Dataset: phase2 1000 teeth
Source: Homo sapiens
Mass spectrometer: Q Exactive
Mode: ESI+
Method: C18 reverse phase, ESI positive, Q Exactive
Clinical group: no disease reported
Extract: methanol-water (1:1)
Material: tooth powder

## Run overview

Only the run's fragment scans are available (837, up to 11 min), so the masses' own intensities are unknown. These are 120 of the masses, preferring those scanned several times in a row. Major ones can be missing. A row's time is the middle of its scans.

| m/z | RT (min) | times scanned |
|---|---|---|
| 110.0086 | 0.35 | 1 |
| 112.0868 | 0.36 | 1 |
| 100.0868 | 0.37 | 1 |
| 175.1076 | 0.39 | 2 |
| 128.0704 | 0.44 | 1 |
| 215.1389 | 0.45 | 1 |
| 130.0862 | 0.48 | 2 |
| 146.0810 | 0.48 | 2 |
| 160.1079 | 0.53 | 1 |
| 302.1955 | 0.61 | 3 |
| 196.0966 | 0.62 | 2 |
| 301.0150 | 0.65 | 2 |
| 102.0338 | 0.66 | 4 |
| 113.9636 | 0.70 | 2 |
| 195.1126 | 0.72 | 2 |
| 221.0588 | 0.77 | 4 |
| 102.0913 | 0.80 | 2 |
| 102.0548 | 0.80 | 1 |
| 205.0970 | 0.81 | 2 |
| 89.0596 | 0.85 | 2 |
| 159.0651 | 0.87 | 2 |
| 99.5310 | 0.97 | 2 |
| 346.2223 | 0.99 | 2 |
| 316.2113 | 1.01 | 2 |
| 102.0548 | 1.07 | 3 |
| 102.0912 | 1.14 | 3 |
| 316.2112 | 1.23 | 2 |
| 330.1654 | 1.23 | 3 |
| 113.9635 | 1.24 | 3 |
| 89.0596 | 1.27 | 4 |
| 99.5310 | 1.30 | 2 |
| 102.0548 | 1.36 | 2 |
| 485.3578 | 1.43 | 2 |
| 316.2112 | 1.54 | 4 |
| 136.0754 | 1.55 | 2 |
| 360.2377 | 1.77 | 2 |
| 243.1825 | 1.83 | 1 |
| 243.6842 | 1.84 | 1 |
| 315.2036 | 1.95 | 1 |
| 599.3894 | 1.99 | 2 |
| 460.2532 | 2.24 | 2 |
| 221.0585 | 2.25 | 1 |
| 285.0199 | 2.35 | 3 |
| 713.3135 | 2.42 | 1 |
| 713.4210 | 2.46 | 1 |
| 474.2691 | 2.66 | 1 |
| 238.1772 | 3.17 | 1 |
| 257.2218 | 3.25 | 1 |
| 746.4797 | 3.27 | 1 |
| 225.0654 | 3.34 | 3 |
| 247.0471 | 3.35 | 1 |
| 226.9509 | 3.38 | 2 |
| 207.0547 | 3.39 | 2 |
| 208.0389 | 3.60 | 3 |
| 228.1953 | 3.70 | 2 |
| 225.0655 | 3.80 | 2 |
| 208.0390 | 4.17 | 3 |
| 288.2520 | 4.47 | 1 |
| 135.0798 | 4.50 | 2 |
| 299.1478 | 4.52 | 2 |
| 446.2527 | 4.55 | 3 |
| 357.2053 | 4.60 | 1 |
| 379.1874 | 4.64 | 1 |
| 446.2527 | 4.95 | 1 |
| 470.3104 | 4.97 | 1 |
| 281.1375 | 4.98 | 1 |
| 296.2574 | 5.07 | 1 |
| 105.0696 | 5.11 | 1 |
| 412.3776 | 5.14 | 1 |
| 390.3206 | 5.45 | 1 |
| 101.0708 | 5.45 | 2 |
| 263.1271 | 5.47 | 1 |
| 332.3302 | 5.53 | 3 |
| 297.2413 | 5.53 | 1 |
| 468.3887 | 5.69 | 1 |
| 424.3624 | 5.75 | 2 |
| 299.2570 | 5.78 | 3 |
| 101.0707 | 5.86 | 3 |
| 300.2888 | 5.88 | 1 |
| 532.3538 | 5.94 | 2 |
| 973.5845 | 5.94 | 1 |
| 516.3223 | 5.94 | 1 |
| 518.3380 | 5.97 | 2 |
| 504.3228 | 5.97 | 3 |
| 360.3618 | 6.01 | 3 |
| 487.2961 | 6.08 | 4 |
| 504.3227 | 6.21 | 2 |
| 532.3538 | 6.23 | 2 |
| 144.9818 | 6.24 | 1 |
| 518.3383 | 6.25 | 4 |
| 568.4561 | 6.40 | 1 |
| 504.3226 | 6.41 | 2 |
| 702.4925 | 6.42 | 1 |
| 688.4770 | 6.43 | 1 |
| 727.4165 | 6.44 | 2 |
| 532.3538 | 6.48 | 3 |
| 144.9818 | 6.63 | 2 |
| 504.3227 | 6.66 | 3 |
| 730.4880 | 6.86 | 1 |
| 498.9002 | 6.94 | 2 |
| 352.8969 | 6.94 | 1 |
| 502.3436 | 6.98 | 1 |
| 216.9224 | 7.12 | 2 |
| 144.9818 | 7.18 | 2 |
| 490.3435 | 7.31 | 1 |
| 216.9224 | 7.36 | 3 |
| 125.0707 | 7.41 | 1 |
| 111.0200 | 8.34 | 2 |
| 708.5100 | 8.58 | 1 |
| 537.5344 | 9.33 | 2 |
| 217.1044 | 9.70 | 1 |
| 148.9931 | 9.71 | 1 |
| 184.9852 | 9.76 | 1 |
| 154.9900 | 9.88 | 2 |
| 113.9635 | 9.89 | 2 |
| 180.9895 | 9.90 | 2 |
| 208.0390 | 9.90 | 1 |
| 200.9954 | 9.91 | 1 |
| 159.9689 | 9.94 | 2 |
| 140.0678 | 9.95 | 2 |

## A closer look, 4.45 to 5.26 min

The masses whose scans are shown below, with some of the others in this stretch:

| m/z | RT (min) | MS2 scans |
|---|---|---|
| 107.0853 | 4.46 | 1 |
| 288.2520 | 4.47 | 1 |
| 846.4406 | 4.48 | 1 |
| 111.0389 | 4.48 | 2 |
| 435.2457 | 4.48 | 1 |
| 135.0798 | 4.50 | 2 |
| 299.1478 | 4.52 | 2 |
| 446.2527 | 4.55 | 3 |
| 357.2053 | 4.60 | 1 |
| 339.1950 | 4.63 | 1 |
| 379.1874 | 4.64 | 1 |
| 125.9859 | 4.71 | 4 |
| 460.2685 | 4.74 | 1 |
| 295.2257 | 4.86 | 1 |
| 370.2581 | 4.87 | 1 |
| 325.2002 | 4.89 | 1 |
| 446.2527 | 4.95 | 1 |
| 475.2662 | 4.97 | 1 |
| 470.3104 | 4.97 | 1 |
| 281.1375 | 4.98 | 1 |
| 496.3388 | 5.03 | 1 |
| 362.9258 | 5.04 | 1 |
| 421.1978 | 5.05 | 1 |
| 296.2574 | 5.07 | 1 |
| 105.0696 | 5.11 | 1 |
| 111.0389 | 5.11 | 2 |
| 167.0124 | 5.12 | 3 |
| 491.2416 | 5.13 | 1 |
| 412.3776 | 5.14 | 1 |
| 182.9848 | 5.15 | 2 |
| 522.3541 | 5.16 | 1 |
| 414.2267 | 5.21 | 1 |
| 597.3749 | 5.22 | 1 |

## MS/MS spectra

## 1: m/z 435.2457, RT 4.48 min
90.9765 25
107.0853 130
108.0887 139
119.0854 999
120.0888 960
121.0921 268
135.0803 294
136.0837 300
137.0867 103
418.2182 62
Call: Small ions: 119.0854 C9H11+, 107.0853 C8H11+.

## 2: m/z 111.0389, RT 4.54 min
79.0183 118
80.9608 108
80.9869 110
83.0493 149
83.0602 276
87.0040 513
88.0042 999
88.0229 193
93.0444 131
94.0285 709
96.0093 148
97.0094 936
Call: Unknown.

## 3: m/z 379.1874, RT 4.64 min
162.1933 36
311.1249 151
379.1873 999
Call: Ion formula probably C22H28NaO4+. A better scan would help confirm this. Estimated probability 0.79.

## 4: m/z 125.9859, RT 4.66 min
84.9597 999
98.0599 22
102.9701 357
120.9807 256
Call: Probably not a sample metabolite as such: calcium adduct ion, CaC3H4NO2+. Estimated probability 0.65.

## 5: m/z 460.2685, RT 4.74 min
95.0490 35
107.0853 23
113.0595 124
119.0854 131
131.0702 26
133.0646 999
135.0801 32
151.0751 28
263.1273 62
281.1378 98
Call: Assigned ions: 133.0646 C9H9O+, 119.0854 C9H11+, 113.0595 C6H9O2+. Ion formula probably C26H38NO6+. Estimated probability 0.84.

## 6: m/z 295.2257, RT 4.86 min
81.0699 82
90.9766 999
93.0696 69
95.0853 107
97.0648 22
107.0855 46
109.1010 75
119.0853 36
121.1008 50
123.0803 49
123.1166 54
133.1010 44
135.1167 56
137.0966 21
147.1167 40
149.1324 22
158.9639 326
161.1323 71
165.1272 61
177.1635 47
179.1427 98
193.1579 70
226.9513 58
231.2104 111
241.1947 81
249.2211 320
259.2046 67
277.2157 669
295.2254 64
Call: Likely formula C18H30O3 ([M+H]+, ion C18H31O3+). Much of the strong signal is not assigned to this ion.

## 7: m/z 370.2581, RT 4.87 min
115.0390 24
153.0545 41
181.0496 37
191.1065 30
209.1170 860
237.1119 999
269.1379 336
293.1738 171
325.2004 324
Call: Peaks explained: 325.2004 C18H29O5+, 293.1738 C17H25O4+, 269.1379 C14H21O5+, 209.1170 C12H17O3+. Ion formula probably C20H36NO5+. Estimated probability 0.60.

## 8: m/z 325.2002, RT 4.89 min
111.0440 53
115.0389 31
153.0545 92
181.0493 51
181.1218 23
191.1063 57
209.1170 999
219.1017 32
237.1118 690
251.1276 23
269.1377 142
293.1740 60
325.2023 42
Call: Likely formula C18H28O5 ([M+H]+, ion C18H29O5+). Estimated probability 0.84.

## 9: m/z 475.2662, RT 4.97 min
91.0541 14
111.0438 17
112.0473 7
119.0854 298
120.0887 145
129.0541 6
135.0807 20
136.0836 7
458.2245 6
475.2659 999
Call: Likely formula C25H40O7 ([M+Na]+, ion C25H40NaO7+). Another ion of the same compound would help confirm this. Estimated probability 0.78.

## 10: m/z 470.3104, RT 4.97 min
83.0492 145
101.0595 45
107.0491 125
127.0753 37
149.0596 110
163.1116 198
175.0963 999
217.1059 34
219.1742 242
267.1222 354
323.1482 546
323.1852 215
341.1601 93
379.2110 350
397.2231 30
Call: Appears at about the same time as scan 9, and the two masses fit one molecule, C25H40O7, as [M+Na]+ there and [M+NH4]+ here. That would make the ion C25H44NO7+.
Ranked candidates for C25H40O7 [M+NH4]+:
CCC(=O)OCC(CO)(CO)COC(=O)CCc1cc(C(C)(C)C)c(O)c(C(C)(C)C)c1 (in silico) 0.20
not listed 0.80

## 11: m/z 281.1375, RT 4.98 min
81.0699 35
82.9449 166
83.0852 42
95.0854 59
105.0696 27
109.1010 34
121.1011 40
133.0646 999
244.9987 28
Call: Likely formula C15H20O5 ([M+H]+, ion C15H21O5+). Estimated probability 0.86.

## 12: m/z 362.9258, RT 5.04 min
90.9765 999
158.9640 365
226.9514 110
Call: Likely salt cluster ion. Estimated probability 0.94.

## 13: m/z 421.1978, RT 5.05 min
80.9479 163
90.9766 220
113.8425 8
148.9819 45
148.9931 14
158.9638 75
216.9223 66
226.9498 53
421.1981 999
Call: The ion is C24H30NaO5+. Another ion of the same compound would help confirm this.

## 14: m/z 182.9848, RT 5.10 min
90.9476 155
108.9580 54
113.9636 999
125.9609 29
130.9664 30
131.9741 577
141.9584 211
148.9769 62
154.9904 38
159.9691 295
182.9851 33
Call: Likely inorganic or metal-containing ion. Estimated probability 0.80.

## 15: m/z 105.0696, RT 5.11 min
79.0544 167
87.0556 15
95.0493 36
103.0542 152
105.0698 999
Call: The ion is C8H9+.

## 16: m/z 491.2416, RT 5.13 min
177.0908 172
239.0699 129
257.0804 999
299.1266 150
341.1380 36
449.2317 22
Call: Likely formula C30H34O6 ([M+H]+, ion C30H35O6+). Estimated probability 0.76.

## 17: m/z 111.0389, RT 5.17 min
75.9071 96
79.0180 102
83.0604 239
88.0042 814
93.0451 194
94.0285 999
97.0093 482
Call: Unknown.

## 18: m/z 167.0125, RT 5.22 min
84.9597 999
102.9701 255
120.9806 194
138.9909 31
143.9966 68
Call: Likely inorganic or metal-containing ion. Estimated probability 0.80.

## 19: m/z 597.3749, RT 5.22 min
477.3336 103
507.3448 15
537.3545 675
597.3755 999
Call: Ion formula probably C34H54NaO7+. Estimated probability 0.82.
Ranked candidates for C34H54O7 [M+Na]+:
CC(=O)OC1CC2C3(C)CC(O)C(C4(C)CCC(C(C)(C)O)O4)C3(C)CCC23CC32CCC(OC(C)=O)C(C)(C)C12 0.22
CC(=O)OC1CC2(C)C3CC(OC(C)=O)C4C(C)(C)C(O)CCC45CC35CCC2(C)C1C1(C)CCC(C(C)(C)O)O1 0.11
CC(=O)OC1CC2C(=CCC3(C)C(C4(C)CCC(C(C)(C)O)O4)C(O)CC23C)C2(C)CCC(OC(C)=O)C(C)(C)C12 0.10
CC(=O)OC1CC2C3(C)CC(O)C(C4(C)CCC(C(C)(C)O)O4)C3(C)CCC23CC32CCC(COC=O)C(C)(C)C12 0.07
not listed 0.50

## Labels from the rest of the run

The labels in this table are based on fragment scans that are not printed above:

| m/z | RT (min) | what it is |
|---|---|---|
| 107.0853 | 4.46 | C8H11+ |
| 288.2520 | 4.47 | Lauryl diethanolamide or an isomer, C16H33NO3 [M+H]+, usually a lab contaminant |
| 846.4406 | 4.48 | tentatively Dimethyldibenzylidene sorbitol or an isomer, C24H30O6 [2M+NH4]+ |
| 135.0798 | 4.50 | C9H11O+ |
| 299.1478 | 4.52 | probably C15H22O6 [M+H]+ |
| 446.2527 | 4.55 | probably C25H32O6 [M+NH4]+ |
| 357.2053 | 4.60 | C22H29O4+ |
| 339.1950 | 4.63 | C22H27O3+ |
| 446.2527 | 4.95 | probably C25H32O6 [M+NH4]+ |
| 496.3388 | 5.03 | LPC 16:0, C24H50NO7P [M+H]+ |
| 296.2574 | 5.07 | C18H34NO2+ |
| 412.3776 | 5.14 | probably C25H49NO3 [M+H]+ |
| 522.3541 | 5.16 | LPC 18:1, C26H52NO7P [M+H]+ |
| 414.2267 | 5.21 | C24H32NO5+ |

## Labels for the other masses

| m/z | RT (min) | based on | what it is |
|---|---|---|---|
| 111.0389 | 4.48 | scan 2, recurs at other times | unknown (perhaps background, or a peak's tail) |
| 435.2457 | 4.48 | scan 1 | unknown |
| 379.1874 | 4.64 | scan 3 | tentatively C22H28NaO4+ |
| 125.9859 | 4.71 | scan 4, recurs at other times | probably a calcium adduct ion (perhaps background, or a peak's tail) |
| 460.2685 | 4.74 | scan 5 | tentatively C26H38NO6+ |
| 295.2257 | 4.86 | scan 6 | probably C18H30O3 [M+H]+ (the spectrum may be mixed) |
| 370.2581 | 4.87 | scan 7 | tentatively C20H36NO5+ |
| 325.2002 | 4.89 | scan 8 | probably C18H28O5 [M+H]+ |
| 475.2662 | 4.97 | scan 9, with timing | probably [M+Na]+ of the molecule that gives 470.3104 (C25H40O7) |
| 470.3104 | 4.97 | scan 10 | probably C25H40O7 [M+NH4]+ |
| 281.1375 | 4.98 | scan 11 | probably C15H20O5 [M+H]+ |
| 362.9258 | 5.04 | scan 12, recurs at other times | probably a salt cluster ion (perhaps background, or a peak's tail) |
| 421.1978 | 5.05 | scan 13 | probably C24H30NaO5+ |
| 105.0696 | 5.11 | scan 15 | probably C8H9+ |
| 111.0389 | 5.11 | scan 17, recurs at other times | unknown (perhaps background, or a peak's tail) |
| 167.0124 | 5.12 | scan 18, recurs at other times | probably an inorganic or metal-containing ion (perhaps background, or a peak's tail) |
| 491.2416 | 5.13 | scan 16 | probably C30H34O6 [M+H]+ |
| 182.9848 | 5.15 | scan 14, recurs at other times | probably an inorganic or metal-containing ion (perhaps background, or a peak's tail) |
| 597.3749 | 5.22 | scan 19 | tentatively C34H54NaO7+ |

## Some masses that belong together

- At 4.97 min, 2 masses probably come from one molecule, C25H40O7: 470.3104 [M+NH4]+ and 475.2662 [M+Na]+.